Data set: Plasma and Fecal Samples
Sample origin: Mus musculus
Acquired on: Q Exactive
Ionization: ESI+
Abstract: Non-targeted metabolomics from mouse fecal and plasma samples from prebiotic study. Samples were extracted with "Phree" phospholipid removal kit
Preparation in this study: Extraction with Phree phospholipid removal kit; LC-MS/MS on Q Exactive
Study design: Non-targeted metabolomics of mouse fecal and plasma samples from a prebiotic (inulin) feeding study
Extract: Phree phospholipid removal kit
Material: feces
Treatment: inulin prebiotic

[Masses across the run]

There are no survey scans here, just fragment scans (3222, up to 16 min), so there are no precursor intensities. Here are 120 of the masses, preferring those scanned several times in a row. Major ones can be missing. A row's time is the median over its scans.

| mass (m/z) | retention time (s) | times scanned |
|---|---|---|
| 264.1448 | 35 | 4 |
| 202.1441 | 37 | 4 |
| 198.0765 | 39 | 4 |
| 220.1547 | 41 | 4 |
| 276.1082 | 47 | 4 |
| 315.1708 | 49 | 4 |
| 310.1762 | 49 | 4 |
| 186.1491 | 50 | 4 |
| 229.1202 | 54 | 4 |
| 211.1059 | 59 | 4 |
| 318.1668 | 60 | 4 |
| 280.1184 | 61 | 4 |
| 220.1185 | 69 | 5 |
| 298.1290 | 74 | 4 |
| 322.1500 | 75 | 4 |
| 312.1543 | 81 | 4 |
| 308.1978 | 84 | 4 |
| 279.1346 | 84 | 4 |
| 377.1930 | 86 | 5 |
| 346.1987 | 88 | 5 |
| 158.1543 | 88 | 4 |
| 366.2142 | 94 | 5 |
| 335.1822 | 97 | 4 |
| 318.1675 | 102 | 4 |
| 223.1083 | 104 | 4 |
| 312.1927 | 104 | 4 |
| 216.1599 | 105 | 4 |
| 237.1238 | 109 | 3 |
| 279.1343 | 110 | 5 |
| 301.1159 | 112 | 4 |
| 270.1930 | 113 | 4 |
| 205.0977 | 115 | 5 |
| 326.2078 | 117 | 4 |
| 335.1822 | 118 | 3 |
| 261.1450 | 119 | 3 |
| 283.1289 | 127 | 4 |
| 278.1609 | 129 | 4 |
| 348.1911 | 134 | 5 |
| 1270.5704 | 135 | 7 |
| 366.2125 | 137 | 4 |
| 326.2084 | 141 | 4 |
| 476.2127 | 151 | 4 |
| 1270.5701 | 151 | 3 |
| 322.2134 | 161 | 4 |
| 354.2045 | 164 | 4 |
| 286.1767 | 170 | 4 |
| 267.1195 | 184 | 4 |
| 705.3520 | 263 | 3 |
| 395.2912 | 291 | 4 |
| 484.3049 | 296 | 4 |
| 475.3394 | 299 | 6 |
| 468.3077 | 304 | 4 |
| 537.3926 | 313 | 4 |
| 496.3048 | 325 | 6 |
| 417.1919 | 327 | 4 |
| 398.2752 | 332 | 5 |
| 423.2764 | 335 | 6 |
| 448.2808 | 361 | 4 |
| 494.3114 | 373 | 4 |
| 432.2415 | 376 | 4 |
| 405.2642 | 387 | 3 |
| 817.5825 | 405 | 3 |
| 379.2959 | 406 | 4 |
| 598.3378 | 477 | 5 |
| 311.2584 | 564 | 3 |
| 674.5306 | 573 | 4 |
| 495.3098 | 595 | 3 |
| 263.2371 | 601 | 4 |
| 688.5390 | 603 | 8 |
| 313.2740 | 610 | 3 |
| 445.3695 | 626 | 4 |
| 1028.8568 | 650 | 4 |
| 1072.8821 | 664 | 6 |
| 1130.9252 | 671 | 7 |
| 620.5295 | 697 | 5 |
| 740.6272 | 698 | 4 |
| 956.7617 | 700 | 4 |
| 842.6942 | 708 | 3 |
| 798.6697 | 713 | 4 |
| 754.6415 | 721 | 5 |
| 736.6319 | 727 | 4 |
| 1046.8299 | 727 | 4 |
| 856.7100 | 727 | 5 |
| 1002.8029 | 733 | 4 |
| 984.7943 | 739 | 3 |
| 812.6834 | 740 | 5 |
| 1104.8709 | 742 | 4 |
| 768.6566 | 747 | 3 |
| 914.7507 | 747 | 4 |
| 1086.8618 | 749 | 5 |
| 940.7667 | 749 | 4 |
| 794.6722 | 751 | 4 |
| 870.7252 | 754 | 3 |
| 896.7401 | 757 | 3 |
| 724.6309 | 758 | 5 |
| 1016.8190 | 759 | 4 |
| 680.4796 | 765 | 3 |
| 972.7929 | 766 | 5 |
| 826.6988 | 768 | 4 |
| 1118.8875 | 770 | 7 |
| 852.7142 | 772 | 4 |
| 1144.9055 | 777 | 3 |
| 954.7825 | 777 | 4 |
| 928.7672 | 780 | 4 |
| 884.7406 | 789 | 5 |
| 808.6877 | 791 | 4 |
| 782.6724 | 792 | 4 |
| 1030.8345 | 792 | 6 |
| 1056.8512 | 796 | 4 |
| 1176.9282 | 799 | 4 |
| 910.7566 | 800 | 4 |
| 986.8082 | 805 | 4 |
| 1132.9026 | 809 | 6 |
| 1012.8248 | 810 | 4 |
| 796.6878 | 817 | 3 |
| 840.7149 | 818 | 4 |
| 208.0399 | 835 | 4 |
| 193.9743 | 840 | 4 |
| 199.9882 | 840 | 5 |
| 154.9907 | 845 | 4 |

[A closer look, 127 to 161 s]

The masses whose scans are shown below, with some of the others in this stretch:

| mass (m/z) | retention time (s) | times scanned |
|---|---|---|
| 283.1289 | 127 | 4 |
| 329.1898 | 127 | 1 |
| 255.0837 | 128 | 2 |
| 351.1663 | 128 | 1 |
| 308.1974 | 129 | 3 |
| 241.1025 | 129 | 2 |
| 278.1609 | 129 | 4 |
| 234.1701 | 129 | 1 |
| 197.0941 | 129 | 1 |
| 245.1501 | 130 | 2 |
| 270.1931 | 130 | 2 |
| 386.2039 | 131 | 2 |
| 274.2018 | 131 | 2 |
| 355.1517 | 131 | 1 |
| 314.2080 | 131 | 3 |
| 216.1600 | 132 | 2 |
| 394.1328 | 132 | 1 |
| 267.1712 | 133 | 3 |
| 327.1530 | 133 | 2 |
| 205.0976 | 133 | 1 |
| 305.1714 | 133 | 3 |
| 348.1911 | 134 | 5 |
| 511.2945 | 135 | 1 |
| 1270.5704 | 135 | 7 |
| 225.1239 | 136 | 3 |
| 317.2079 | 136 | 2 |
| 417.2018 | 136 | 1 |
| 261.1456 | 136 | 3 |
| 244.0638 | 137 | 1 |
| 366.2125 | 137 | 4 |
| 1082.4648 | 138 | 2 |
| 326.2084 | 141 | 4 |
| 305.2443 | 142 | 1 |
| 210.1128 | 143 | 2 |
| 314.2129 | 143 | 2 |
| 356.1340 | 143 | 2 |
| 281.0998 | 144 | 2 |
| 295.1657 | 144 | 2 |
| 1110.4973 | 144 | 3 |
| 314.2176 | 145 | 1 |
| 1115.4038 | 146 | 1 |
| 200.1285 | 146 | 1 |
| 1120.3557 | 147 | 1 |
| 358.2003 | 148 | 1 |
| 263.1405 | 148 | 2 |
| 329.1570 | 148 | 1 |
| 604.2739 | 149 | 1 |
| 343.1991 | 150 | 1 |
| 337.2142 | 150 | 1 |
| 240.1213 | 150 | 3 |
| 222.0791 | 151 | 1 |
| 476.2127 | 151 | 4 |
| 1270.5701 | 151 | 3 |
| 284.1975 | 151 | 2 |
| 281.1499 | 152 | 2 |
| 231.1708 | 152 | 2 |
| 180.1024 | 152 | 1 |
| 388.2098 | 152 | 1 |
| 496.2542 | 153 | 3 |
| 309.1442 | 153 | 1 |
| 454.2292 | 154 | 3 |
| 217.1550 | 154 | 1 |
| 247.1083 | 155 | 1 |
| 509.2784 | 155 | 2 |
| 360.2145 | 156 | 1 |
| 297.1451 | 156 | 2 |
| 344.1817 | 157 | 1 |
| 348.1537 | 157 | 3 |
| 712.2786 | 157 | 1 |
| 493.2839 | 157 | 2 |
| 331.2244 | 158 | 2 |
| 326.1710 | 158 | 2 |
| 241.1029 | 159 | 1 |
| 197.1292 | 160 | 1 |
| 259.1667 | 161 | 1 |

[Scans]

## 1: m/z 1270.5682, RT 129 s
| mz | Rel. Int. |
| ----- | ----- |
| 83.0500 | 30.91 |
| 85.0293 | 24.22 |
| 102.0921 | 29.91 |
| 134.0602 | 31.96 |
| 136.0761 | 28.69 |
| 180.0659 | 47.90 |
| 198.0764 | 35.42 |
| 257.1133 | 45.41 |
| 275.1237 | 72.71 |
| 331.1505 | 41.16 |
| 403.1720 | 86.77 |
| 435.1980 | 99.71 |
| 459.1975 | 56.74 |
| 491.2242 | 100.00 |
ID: Low-mass fragments fit 136.0761 C8H10NO+, 102.0921 C5H12NO+, 85.0293 C4H5O2+, 83.0500 C5H7O+. Possible markers: 136.0761 (tyrosine immonium).

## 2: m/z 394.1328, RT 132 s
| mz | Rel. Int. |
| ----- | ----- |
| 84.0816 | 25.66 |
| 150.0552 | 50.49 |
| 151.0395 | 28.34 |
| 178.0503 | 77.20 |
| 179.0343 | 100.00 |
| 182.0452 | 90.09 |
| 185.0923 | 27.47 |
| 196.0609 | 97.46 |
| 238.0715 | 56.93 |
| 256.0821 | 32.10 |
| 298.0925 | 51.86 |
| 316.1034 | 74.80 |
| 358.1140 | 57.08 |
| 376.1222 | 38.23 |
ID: Ion C15H24NO11+, likely [M+H]+ of C15H23NO11; structure open. Confidence 0.99.
Annotated peaks:
  84.0816 = C5H10N+
  150.0552 = C8H8NO2+
  151.0395 = C8H7O3+
  178.0503 = C9H8NO3+
  179.0343 = C9H7O4+
  182.0452 = C8H8NO4+
  196.0609 = C9H10NO4+
  256.0821 = C11H14NO6+
  298.0925 = C13H16NO7+
  316.1034 = C13H18NO8+
  358.1140 = C15H20NO9+
Possible structures for C15H23NO11 [M+H]+ (probability):
  CC(=O)NC1C(O)CC(O)(C(=O)O)OC1C(OC(C)=O)C(O)COC(C)=O: 0.24
  CC(=O)NC1C(O)CC(O)(C(=O)O)OC1C(O)C(COC(C)=O)OC(C)=O: 0.07
  CC(=O)NC(C(O)CC(=O)C(=O)O)C(O)C(OC(C)=O)C(O)COC(C)=O: 0.04
  something else: 0.65

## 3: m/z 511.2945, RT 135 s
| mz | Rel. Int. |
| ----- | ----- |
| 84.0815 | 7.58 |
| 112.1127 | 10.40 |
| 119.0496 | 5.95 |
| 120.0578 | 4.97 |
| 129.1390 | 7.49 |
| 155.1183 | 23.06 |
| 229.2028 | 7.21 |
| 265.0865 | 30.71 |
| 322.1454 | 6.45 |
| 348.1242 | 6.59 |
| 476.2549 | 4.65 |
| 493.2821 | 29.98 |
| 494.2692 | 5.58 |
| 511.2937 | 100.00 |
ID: Ion C28H39N4O5+, likely [M+H]+ of C28H38N4O5; structure open. Confidence 0.91.
Annotated peaks:
  84.0815 = C5H10N+
  112.1127 = C7H14N+
  119.0496 = C8H7O+
  120.0578 = C8H8O+•
  129.1390 = C7H17N2+
  155.1183 = C8H15N2O+
  229.2028 = C11H25N4O+
  265.0865 = C17H13O3+
  322.1454 = C20H20NO3+
  476.2549 = C28H34N3O4+
  493.2821 = C28H37N4O4+
  511.2937 = C28H39N4O5+ precursor

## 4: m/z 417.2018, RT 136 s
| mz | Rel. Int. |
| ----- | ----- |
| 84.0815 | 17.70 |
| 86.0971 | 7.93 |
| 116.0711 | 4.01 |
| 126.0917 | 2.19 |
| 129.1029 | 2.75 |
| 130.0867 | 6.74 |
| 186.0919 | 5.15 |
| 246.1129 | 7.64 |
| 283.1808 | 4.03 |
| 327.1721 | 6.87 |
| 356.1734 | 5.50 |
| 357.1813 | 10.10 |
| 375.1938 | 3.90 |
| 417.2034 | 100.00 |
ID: Ranked ion formulas (unconfirmed): C22H29N2O6+, score 0.79. The first would be C22H28N2O6 as [M+H]+. If C22H29N2O6+: peaks explained: 375.1938 C20H27N2O5+, 357.1813 C20H25N2O4+, 327.1721 C19H23N2O3+, 283.1808 C18H23N2O+, 246.1129 C14H16NO3+, 186.0919 C12H12NO+, 130.0867 C6H12NO2+, 129.1029 C6H13N2O+, 126.0917 C7H12NO+, 116.0711 C5H10NO2+, 86.0971 C5H12N+, 84.0815 C5H10N+. Losses from the precursor: C2H4O2 to 357.1813.

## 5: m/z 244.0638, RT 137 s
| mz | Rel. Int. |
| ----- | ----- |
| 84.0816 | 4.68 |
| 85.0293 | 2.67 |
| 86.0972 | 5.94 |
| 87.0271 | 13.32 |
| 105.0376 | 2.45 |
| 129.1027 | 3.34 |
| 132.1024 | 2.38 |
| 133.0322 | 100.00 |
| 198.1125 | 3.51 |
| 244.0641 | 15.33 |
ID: Ranked ion formulas (unconfirmed): C10H14NO4S+, score 0.85. The first would be C10H13NO4S as [M+H]+. If C10H14NO4S+: fragment formulas: 133.0322 C5H9O2S+, 87.0271 C4H7S+, 84.0816 C5H10N+.

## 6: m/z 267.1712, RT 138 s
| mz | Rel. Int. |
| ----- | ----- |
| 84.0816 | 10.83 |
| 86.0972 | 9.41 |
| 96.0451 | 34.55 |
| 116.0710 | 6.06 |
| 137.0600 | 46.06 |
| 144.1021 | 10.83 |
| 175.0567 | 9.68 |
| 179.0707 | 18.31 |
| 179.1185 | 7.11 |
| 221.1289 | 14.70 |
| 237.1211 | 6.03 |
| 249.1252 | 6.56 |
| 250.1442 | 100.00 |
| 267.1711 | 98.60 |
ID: Tentative composition C14H23N2O3+. Confidence 0.55.
Annotated peaks:
  84.0816 = C5H10N+
  86.0972 = C5H12N+
  96.0451 = C5H6NO+
  116.0710 = C5H10NO2+
  137.0600 = C8H9O2+
  144.1021 = C7H14NO2+
  179.0707 = C10H11O3+
  179.1185 = C10H15N2O+
  221.1289 = C12H17N2O2+
  250.1442 = C14H20NO3+
  267.1711 = C14H23N2O3+ precursor
Possible structures for C14H22N2O3 [M+H]+ (probability):
  COc1cc(CCC(=O)NCCCCN)ccc1O: 0.14
  something else: 0.86

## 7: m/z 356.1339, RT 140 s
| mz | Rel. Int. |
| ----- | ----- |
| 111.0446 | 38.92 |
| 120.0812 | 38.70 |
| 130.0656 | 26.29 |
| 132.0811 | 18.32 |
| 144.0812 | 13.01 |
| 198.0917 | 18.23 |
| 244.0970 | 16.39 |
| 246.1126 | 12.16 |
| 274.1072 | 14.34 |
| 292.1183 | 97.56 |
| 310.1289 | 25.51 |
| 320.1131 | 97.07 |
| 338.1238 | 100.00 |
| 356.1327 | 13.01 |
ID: Ion C16H22NO8+, likely [M+H]+ of C16H21NO8; structure open. Confidence 0.99.
Annotated peaks:
  111.0446 = C6H7O2+
  120.0812 = C8H10N+
  130.0656 = C9H8N+
  132.0811 = C9H10N+
  144.0812 = C10H10N+
  198.0917 = C13H12NO+
  244.0970 = C14H14NO3+
  246.1126 = C14H16NO3+
  274.1072 = C15H16NO4+
  292.1183 = C15H18NO5+
  310.1289 = C15H20NO6+
  320.1131 = C16H18NO6+
  338.1238 = C16H20NO7+
  356.1327 = C16H22NO8+ precursor
Possible structures for C16H21NO8 [M+H]+ (probability):
  COC1C(C(=O)NC(Cc2ccccc2)C(=O)O)OC(O)C(O)C1O (in silico): 0.10
  COC1C(O)OC(C(=O)NC(Cc2ccccc2)C(=O)O)C(O)C1O (in silico): 0.03
  something else: 0.87

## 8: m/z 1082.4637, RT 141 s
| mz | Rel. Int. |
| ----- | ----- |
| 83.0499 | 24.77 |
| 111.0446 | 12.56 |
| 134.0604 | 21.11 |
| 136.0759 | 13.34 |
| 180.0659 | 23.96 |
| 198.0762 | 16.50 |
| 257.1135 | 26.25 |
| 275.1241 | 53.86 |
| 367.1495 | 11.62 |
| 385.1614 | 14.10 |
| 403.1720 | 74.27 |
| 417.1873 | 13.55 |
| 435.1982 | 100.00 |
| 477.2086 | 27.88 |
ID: Low-mass fragments fit 111.0446 C6H7O2+, 83.0499 C5H7O+.

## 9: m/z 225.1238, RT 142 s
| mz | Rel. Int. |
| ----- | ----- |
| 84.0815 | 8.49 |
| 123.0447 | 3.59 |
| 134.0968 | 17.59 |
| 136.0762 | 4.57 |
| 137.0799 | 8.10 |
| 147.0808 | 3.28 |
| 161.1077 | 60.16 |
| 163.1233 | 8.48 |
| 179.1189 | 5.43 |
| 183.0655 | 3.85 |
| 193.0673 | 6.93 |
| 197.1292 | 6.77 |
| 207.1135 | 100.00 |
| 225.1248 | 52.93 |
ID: Ion C11H17N2O3+, likely [M+H]+ of C11H16N2O3; structure open. Confidence 0.86.
Annotated peaks:
  84.0815 = C5H10N+
  134.0968 = C9H12N+
  136.0762 = C8H10NO+
  161.1077 = C10H13N2+
  163.1233 = C10H15N2+
  179.1189 = C10H15N2O+
  197.1292 = C10H17N2O2+
  207.1135 = C11H15N2O2+
  225.1248 = C11H17N2O3+ precursor

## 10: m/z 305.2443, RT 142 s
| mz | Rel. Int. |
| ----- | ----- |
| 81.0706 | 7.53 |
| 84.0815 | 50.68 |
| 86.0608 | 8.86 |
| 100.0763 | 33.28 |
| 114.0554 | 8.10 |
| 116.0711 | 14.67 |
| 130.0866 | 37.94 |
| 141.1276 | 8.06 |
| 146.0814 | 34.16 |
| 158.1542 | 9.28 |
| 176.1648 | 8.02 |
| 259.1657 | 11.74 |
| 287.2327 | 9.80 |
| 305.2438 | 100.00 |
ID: Composition C15H33N2O4+; not identified further. Confidence 0.92.
Annotated peaks:
  81.0706 = C6H9+
  84.0815 = C5H10N+
  86.0608 = C4H8NO+
  100.0763 = C5H10NO+
  114.0554 = C5H8NO2+
  116.0711 = C5H10NO2+
  130.0866 = C6H12NO2+
  141.1276 = C9H17O+
  146.0814 = C6H12NO3+
  158.1542 = C9H20NO+
  176.1648 = C9H22NO2+
  287.2327 = C15H31N2O3+
  305.2438 = C15H33N2O4+ precursor
Possible structures for C15H32N2O4 [M+H]+ (probability):
  2-amino-6-(1,4-dihydroxynonan-3-ylamino)hexanoic acid, CCCCCC(O)C(CCO)NCCCCC(N)C(=O)O: 0.22
  something else: 0.78

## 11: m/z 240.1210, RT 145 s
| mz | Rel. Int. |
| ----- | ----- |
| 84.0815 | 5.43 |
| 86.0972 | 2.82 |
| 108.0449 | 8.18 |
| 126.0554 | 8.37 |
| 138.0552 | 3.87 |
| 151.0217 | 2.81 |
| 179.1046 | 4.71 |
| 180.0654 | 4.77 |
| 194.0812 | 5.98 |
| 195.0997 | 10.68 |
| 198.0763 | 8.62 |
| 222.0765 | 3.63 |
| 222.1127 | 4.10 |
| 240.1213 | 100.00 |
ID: Composition C10H19NNaO4+; not identified further. This ion alone may not settle the call. Confidence 0.98.
Annotated peaks:
  84.0815 = C5H10N+
  86.0972 = C5H12N+
  108.0449 = C6H6NO+
  126.0554 = C6H8NO2+
  138.0552 = C7H8NO2+
  179.1046 = C9H16NaO2+
  195.0997 = C9H16NaO3+
  240.1213 = C10H19NNaO4+ precursor

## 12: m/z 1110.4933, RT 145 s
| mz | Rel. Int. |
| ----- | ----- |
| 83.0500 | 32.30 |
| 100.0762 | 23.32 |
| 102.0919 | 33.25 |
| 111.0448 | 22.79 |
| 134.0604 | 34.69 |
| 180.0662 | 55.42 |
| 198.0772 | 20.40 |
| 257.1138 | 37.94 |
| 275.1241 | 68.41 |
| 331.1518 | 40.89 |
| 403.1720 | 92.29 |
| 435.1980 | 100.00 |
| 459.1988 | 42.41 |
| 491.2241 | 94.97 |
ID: Low-mass fragments fit 111.0448 C6H7O2+, 102.0919 C5H12NO+, 100.0762 C5H10NO+, 83.0500 C5H7O+.

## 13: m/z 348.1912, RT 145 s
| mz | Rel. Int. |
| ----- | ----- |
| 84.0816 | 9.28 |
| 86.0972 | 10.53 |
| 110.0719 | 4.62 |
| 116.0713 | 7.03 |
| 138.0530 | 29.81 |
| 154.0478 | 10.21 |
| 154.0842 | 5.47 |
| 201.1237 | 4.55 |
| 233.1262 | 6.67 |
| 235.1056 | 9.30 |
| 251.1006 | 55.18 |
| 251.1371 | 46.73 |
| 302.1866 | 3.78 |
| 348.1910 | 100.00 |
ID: Low-mass fragments fit 116.0713 C5H10NO2+, 86.0972 C5H12N+, 84.0816 C5H10N+. Possible markers: 86.0972 (leucine or isoleucine immonium), 84.0816 (lysine or pipecolate immonium).

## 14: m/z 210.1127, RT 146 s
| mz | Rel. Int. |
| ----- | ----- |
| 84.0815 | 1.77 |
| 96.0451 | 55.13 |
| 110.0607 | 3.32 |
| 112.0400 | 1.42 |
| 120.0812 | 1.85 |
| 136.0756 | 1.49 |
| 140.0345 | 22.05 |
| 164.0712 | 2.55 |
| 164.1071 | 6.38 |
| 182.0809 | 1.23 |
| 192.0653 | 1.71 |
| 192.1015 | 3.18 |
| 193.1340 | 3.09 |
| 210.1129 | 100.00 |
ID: Composition C11H16NO3+; not identified further. Confidence 0.98.
Annotated peaks:
  96.0451 = C5H6NO+
  110.0607 = C6H8NO+
  140.0345 = C6H6NO3+
  164.0712 = C9H10NO2+
  164.1071 = C10H14NO+
  192.1015 = C11H14NO2+
  210.1129 = C11H16NO3+ precursor

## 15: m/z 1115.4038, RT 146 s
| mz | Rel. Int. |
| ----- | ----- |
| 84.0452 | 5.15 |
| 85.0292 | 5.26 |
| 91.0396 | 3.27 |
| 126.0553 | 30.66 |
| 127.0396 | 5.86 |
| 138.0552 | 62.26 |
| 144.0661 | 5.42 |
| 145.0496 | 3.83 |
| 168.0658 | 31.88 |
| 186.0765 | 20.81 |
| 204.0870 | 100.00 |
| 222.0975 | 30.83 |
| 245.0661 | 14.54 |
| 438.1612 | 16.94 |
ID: Low-mass fragments fit 144.0661 C6H10NO3+, 138.0552 C7H8NO2+, 127.0396 C6H7O3+, 126.0553 C6H8NO2+, 85.0292 C4H5O2+, 84.0452 C4H6NO+.

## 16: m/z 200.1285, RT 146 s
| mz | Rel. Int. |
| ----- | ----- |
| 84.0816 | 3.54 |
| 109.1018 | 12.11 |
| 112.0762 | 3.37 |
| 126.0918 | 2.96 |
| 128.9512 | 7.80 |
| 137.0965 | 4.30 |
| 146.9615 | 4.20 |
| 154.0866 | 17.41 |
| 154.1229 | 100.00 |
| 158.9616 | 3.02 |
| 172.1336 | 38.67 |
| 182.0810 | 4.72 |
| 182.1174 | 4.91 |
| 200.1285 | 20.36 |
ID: Composition C10H18NO3+; not identified further. Confidence 1.00.
Annotated peaks:
  109.1018 = C8H13+
  137.0965 = C9H13O+
  154.0866 = C8H12NO2+
  154.1229 = C9H16NO+
  172.1336 = C9H18NO2+
  182.1174 = C10H16NO2+
  200.1285 = C10H18NO3+ precursor

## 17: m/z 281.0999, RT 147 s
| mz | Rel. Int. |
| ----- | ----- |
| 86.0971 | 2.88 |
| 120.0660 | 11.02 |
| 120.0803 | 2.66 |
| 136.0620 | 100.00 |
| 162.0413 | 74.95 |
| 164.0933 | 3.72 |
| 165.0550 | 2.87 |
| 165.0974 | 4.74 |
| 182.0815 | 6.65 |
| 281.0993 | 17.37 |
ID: Tentatively 3-hydroxy-2-(7H-purin-6-ylcarbamoylamino)butanoic acid, CC(O)C(NC(=O)Nc1ncnc2nc[nH]c12)C(=O)O (C10H12N6O4, [M+H]+). Confidence 0.66.
Annotated peaks:
  120.0660 = C4H10NO3+
  136.0620 = C5H6N5+
  162.0413 = C6H4N5O+
  281.0993 = C10H13N6O4+ precursor
Possible structures for C10H12N6O4 [M+H]+ (probability):
  3-hydroxy-2-(7H-purin-6-ylcarbamoylamino)butanoic acid, CC(O)C(NC(=O)Nc1ncnc2nc[nH]c12)C(=O)O: 0.66
  something else: 0.34

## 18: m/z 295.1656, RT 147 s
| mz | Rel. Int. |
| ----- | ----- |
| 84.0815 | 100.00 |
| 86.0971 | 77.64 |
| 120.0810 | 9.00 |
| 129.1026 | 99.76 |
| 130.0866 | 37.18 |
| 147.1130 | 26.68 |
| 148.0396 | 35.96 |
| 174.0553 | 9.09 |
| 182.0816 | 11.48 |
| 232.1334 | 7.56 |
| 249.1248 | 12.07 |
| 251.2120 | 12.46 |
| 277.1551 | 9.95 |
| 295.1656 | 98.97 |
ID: Composition C15H23N2O4+; not identified further. Confidence 1.00.
Annotated peaks:
  84.0815 = C5H10N+
  86.0971 = C5H12N+
  120.0810 = C8H10N+
  129.1026 = C6H13N2O+
  130.0866 = C6H12NO2+
  147.1130 = C6H15N2O2+
  148.0396 = C8H6NO2+
  182.0816 = C9H12NO3+
  232.1334 = C14H18NO2+
  249.1248 = C13H17N2O3+
  277.1551 = C15H21N2O3+
  295.1656 = C15H23N2O4+ precursor

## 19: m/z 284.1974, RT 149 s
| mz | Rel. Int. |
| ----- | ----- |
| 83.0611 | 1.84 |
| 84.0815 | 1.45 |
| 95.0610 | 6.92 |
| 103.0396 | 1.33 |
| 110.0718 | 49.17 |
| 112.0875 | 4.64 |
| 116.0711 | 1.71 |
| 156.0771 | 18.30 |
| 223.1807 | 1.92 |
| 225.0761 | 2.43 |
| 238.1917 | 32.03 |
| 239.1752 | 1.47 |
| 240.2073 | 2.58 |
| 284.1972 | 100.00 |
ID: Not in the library, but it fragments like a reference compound (CCCCCC(CC)NC(Cc1cnc[nH]1)C(=O)O) offset by +15.9949 = +O. Likely C14H25N3O3, observed as [M+H]+. Likely change: an extra oxygen (hydroxylated or oxidized form).
Annotated peaks:
  83.0611 = C4H7N2+
  95.0610 = C5H7N2+
  110.0718 = C5H8N3+
  112.0875 = C5H10N3+
  156.0771 = C6H10N3O2+
  238.1917 = C13H24N3O+
  240.2073 = C13H26N3O+
  284.1972 = C14H26N3O3+ precursor

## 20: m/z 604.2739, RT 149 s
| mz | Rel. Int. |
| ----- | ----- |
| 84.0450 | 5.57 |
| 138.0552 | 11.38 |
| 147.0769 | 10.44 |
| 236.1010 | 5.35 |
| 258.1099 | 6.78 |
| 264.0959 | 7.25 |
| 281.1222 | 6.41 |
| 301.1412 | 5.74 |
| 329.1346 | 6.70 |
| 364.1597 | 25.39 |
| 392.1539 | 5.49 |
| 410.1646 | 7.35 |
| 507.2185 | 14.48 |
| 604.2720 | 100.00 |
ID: Low-mass fragments fit 147.0769 C5H11N2O3+, 138.0552 C7H8NO2+, 84.0450 C4H6NO+. Possible markers: 84.0450 (glutamate or glutamine fragment).

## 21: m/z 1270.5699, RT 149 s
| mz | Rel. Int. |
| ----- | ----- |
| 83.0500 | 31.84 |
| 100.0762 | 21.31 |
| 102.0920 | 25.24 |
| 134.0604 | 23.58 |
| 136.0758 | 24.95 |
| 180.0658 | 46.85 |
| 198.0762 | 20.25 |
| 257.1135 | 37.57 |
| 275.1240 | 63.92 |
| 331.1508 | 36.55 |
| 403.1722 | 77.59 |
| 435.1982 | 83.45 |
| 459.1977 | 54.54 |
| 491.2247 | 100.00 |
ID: Low-mass fragments fit 102.0920 C5H12NO+, 100.0762 C5H10NO+, 83.0500 C5H7O+.

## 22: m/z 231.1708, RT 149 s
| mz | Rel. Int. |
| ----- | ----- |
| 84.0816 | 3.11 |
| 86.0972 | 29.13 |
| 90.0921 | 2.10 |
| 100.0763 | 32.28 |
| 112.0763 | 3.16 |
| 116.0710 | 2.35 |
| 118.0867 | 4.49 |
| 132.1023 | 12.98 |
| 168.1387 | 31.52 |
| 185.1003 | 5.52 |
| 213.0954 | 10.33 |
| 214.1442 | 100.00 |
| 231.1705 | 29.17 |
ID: Tentatively 2-(5-aminopentanoylamino)-4-methylpentanoic acid, CC(C)CC(NC(=O)CCCCN)C(=O)O or a related isomer (C11H22N2O3, [M+H]+). Confidence 0.64.
Annotated peaks:
  86.0972 = C5H12N+
  100.0763 = C5H10NO+
  118.0867 = C5H12NO2+
  132.1023 = C6H14NO2+
  168.1387 = C10H18NO+
  214.1442 = C11H20NO3+
  231.1705 = C11H23N2O3+ precursor

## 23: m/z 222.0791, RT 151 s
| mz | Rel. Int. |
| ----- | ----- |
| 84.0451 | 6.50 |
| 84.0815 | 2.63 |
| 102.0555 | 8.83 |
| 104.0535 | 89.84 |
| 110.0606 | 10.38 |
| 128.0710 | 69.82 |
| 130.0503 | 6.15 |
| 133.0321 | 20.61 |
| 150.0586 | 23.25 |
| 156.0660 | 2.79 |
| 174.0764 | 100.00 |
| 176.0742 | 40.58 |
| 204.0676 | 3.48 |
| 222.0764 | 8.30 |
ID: Composition C8H16NO4S+; not identified further. Confidence 1.00.
Annotated peaks:
  84.0451 = C4H6NO+
  102.0555 = C4H8NO2+
  104.0535 = C4H10NS+
  110.0606 = C6H8NO+
  128.0710 = C6H10NO2+
  130.0503 = C5H8NO3+
  133.0321 = C5H9O2S+
  150.0586 = C5H12NO2S+
  174.0764 = C7H12NO4+
  176.0742 = C7H14NO2S+

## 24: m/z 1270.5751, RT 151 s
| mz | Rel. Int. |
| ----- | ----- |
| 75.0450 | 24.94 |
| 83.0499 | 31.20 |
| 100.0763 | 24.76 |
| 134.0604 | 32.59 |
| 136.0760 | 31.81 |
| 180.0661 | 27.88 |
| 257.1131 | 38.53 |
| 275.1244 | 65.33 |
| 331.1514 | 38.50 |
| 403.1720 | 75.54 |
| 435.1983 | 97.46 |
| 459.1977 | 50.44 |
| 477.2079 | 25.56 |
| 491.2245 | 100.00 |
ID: Low-mass fragments fit 136.0760 C8H10NO+, 100.0763 C5H10NO+, 83.0499 C5H7O+, 75.0450 C3H7O2+. Possible markers: 136.0760 (tyrosine immonium).

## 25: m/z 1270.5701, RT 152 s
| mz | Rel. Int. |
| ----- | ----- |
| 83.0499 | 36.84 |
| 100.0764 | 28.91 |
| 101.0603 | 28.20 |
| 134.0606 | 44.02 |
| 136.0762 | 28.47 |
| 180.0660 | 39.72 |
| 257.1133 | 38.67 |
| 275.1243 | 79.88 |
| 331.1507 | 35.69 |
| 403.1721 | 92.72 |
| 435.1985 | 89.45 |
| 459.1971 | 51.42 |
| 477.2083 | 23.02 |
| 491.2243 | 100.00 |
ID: Low-mass fragments fit 136.0762 C8H10NO+, 101.0603 C5H9O2+, 100.0764 C5H10NO+, 83.0499 C5H7O+. Possible markers: 136.0762 (tyrosine immonium).

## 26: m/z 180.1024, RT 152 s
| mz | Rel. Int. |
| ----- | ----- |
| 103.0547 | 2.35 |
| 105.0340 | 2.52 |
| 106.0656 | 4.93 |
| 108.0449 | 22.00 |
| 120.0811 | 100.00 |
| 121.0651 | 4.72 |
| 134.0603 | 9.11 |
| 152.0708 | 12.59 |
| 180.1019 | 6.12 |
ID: Ion C10H14NO2+, likely [M+H]+ of C10H13NO2; structure open. Confidence 0.96.
Annotated peaks:
  106.0656 = C7H8N+
  108.0449 = C6H6NO+
  120.0811 = C8H10N+
  121.0651 = C8H9O+
  134.0603 = C8H8NO+
  152.0708 = C8H10NO2+
  180.1019 = C10H14NO2+ precursor
Possible structures for C10H13NO2 [M+H]+ (probability):
  N-[4-(2-hydroxyethyl)phenyl]acetamide, CC(=O)Nc1ccc(CCO)cc1: 0.06
  Methyl l-phenylalaninate, COC(=O)C(N)Cc1ccccc1: 0.04
  something else: 0.90

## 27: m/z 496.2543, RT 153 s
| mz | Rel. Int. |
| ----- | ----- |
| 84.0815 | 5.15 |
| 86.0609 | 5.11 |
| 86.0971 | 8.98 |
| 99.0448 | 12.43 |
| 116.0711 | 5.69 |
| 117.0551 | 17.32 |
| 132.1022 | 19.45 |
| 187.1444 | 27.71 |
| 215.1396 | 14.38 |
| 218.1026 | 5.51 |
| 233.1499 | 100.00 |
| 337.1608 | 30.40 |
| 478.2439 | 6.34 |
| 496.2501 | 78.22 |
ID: Low-mass fragments fit 132.1022 C6H14NO2+, 117.0551 C5H9O3+, 116.0711 C5H10NO2+, 99.0448 C5H7O2+, 86.0971 C5H12N+, 86.0609 C4H8NO+, 84.0815 C5H10N+.

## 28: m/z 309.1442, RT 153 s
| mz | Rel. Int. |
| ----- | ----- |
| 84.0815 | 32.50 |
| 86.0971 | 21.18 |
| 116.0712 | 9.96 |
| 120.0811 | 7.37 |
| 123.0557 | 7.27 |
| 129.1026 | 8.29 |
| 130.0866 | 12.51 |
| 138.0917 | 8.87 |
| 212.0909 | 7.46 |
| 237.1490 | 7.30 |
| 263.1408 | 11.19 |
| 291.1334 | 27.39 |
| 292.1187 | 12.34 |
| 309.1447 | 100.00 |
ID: Tentative composition C15H21N2O5+. Confidence 0.65.
Annotated peaks:
  84.0815 = C5H10N+
  86.0971 = C5H12N+
  116.0712 = C5H10NO2+
  120.0811 = C8H10N+
  123.0557 = C6H7N2O+
  129.1026 = C6H13N2O+
  130.0866 = C6H12NO2+
  138.0917 = C8H12NO+
  237.1490 = C14H21O3+
  263.1408 = C14H19N2O3+
  291.1334 = C15H19N2O4+
  292.1187 = C15H18NO5+
  309.1447 = C15H21N2O5+ precursor

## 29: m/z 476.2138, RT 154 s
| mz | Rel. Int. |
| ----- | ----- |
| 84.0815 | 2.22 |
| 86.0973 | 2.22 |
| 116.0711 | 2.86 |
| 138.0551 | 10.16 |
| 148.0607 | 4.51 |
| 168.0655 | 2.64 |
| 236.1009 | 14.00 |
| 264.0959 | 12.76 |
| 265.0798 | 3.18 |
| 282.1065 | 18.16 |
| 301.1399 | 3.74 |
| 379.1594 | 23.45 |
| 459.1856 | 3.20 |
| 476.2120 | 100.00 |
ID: Ion C20H31N5NaO7+, likely [M+Na]+ of C20H31N5O7; structure open. Confidence 1.00.
Annotated peaks:
  84.0815 = C5H10N+
  86.0973 = C5H12N+
  116.0711 = C5H10NO2+
  138.0551 = C7H8NO2+
  168.0655 = C8H10NO3+
  236.1009 = C9H15N3NaO3+
  301.1399 = C13H21N2O6+
  379.1594 = C15H24N4NaO6+
  459.1856 = C20H28N4NaO7+
  476.2120 = C20H31N5NaO7+ precursor

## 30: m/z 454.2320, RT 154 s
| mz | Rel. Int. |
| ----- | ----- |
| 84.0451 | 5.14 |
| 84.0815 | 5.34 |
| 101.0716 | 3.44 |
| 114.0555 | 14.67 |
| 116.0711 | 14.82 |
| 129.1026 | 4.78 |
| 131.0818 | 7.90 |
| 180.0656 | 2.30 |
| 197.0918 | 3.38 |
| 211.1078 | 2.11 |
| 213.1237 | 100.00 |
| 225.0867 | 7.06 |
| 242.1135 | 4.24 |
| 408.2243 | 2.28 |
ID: Elutes with scan 29, and the two masses fit one molecule, C20H31N5O7, as [M+Na]+ there and [M+H]+ here. That would make the ion C20H32N5O7+.
Annotated peaks:
  84.0451 = C4H6NO+
  84.0815 = C5H10N+
  114.0555 = C5H8NO2+
  116.0711 = C5H10NO2+
  129.1026 = C6H13N2O+
  131.0818 = C5H11N2O2+
  213.1237 = C10H17N2O3+
  225.0867 = C10H13N2O4+
  242.1135 = C10H16N3O4+

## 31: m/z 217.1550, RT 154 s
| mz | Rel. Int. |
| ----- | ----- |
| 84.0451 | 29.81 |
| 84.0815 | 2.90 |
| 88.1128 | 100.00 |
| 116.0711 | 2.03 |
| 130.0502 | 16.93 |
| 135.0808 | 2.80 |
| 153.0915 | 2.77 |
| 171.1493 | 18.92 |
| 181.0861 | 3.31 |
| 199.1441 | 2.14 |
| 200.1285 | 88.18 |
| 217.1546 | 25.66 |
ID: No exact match. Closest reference: Theanine, CCNC(=O)CCC(N)C(=O)O ([M+H]+ 175.1077), shifted by +42.0470 (+C3H6). Ion C10H21N2O3+, neutral C10H20N2O3. The link is tentative.
Annotated peaks:
  84.0451 = C4H6NO+
  84.0815 = C5H10N+
  88.1128 = C5H14N+
  130.0502 = C5H8NO3+
  171.1493 = C9H19N2O+
  199.1441 = C10H19N2O2+
  200.1285 = C10H18NO3+
  217.1546 = C10H21N2O3+ precursor

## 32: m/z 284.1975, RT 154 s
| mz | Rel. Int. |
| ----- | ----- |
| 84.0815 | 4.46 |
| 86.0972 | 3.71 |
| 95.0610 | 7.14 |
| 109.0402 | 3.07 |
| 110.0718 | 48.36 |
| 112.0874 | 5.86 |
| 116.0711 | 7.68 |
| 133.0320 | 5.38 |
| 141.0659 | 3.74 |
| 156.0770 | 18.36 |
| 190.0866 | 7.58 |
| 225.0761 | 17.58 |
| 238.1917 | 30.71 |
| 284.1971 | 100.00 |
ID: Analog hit: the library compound | CCCCCCCCC(=O)NC(Cc1c[nH]cn1)C(=O)O | [M+H]+ | delta -12.0000 | -C. Likely C14H25N3O3, observed as [M+H]+. The formula is firmer than the structure.
Annotated peaks:
  84.0815 = C5H10N+
  86.0972 = C5H12N+
  95.0610 = C5H7N2+
  110.0718 = C5H8N3+
  112.0874 = C5H10N3+
  116.0711 = C5H10NO2+
  156.0770 = C6H10N3O2+
  238.1917 = C13H24N3O+
  284.1971 = C14H26N3O3+ precursor

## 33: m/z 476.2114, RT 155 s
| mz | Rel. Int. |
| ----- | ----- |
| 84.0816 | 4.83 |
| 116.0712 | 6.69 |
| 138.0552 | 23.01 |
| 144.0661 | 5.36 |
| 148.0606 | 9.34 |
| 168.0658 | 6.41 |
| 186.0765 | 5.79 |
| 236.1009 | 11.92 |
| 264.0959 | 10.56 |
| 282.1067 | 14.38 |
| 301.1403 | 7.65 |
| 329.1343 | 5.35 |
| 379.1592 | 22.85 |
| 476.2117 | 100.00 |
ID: Ion C20H31N5NaO7+, likely [M+Na]+ of C20H31N5O7; structure open. Confidence 0.99.
Annotated peaks:
  84.0816 = C5H10N+
  116.0712 = C5H10NO2+
  138.0552 = C7H8NO2+
  144.0661 = C6H10NO3+
  168.0658 = C8H10NO3+
  186.0765 = C8H12NO4+
  236.1009 = C9H15N3NaO3+
  282.1067 = C10H17N3NaO5+
  379.1592 = C15H24N4NaO6+
  476.2117 = C20H31N5NaO7+ precursor

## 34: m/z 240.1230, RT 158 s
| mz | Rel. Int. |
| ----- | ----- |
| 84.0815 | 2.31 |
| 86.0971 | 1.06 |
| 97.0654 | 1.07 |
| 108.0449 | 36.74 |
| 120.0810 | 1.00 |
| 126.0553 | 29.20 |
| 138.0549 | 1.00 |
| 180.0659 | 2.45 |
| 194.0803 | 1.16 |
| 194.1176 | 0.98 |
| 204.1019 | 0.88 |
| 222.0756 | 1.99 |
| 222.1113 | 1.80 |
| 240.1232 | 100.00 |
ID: Ion C12H18NO4+, likely [M+H]+ of C12H17NO4; structure open. Confidence 0.97.
Annotated peaks:
  84.0815 = C5H10N+
  108.0449 = C6H6NO+
  126.0553 = C6H8NO2+
  180.0659 = C9H10NO3+
  240.1232 = C12H18NO4+ precursor

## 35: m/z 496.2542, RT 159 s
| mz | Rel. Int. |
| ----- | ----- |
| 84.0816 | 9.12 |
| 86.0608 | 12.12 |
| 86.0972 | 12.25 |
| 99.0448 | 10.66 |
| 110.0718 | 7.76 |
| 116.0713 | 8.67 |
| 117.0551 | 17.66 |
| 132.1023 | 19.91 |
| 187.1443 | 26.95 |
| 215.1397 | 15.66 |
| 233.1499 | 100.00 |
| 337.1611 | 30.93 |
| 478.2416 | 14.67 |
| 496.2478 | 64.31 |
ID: Low-mass fragments fit 132.1023 C6H14NO2+, 117.0551 C5H9O3+, 116.0713 C5H10NO2+, 99.0448 C5H7O2+, 86.0972 C5H12N+, 86.0608 C4H8NO+, 84.0816 C5H10N+.

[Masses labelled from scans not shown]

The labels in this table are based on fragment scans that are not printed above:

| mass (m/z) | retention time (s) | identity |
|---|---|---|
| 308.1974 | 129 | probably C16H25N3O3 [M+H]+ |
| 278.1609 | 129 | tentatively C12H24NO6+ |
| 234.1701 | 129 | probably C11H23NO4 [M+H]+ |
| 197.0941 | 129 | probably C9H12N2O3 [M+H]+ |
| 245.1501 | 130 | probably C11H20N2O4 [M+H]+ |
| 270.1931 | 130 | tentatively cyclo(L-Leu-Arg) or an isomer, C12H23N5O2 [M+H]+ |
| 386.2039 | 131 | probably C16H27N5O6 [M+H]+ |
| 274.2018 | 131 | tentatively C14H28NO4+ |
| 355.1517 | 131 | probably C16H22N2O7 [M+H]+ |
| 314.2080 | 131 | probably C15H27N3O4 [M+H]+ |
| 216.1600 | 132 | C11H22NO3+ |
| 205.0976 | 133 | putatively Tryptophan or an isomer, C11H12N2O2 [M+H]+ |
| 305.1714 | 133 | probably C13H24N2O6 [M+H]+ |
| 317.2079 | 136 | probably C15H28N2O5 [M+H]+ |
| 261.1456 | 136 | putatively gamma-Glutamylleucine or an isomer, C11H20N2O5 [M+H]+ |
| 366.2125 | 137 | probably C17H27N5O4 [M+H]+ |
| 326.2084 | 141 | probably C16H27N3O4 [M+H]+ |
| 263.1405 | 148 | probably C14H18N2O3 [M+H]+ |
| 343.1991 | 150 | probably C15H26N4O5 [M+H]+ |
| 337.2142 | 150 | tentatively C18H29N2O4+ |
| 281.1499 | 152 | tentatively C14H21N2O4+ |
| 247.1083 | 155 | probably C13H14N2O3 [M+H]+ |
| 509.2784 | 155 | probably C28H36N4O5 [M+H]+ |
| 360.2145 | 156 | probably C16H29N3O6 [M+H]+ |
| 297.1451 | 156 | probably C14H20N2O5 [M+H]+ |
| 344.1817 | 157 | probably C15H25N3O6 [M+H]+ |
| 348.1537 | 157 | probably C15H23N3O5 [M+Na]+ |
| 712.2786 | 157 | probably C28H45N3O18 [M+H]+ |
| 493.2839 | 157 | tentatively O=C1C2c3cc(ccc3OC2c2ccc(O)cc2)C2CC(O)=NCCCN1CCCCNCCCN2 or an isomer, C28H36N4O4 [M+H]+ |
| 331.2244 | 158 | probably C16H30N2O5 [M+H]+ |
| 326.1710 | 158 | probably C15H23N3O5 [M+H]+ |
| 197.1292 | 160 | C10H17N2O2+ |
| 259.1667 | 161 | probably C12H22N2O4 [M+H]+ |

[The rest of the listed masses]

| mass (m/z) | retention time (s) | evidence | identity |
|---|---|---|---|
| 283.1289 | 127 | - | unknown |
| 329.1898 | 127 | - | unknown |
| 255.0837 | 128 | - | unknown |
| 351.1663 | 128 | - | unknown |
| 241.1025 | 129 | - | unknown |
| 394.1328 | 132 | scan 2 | probably C15H23NO11 [M+H]+ |
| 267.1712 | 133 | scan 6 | tentatively C14H23N2O3+ |
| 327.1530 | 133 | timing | probably [M+Na]+ of the molecule that gives 305.1714 (C13H24N2O6) |
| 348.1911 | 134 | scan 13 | unknown |
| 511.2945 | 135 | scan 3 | probably C28H38N4O5 [M+H]+ |
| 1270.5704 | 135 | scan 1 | unknown |
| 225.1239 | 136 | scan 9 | probably C11H16N2O3 [M+H]+ |
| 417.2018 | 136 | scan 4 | unknown |
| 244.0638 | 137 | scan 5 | unknown |
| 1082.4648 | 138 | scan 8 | unknown |
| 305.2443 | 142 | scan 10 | C15H33N2O4+ |
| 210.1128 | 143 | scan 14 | C11H16NO3+ |
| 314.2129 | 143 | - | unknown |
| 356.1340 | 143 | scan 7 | probably C16H21NO8 [M+H]+ |
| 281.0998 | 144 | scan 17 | tentatively 3-hydroxy-2-(7H-purin-6-ylcarbamoylamino)butanoic acid, C10H12N6O4 [M+H]+ |
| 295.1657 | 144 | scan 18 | C15H23N2O4+ |
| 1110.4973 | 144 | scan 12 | unknown |
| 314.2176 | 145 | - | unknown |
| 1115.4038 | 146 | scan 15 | unknown |
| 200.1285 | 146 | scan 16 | C10H18NO3+ |
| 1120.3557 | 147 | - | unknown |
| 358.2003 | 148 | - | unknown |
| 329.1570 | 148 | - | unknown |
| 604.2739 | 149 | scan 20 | unknown |
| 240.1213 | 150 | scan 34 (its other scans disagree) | probably C12H17NO4 [M+H]+ |
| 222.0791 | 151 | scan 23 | C8H16NO4S+ |
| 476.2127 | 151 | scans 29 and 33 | probably C20H31N5O7 [M+Na]+ |
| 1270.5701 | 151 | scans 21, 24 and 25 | unknown |
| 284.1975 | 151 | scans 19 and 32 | probably C14H25N3O3 [M+H]+ |
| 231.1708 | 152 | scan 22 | tentatively 2-(5-aminopentanoylamino)-4-methylpentanoic acid or an isomer, C11H22N2O3 [M+H]+ |
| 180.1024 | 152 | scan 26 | probably C10H13NO2 [M+H]+ |
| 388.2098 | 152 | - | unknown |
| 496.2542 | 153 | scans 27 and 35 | unknown |
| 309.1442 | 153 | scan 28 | tentatively C15H21N2O5+ |
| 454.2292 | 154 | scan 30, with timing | probably [M+H]+ of the molecule that gives 476.2127 (C20H31N5O7) |
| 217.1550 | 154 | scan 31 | probably C10H20N2O3 [M+H]+ |
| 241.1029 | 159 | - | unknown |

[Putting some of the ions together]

- At 133 s, 2 masses probably come from one molecule, C13H24N2O6: 305.1714 [M+H]+ and 327.1530 [M+Na]+.
- At 151 s, 2 masses probably come from one molecule, C20H31N5O7: 476.2127 [M+Na]+ and 454.2292 [M+H]+.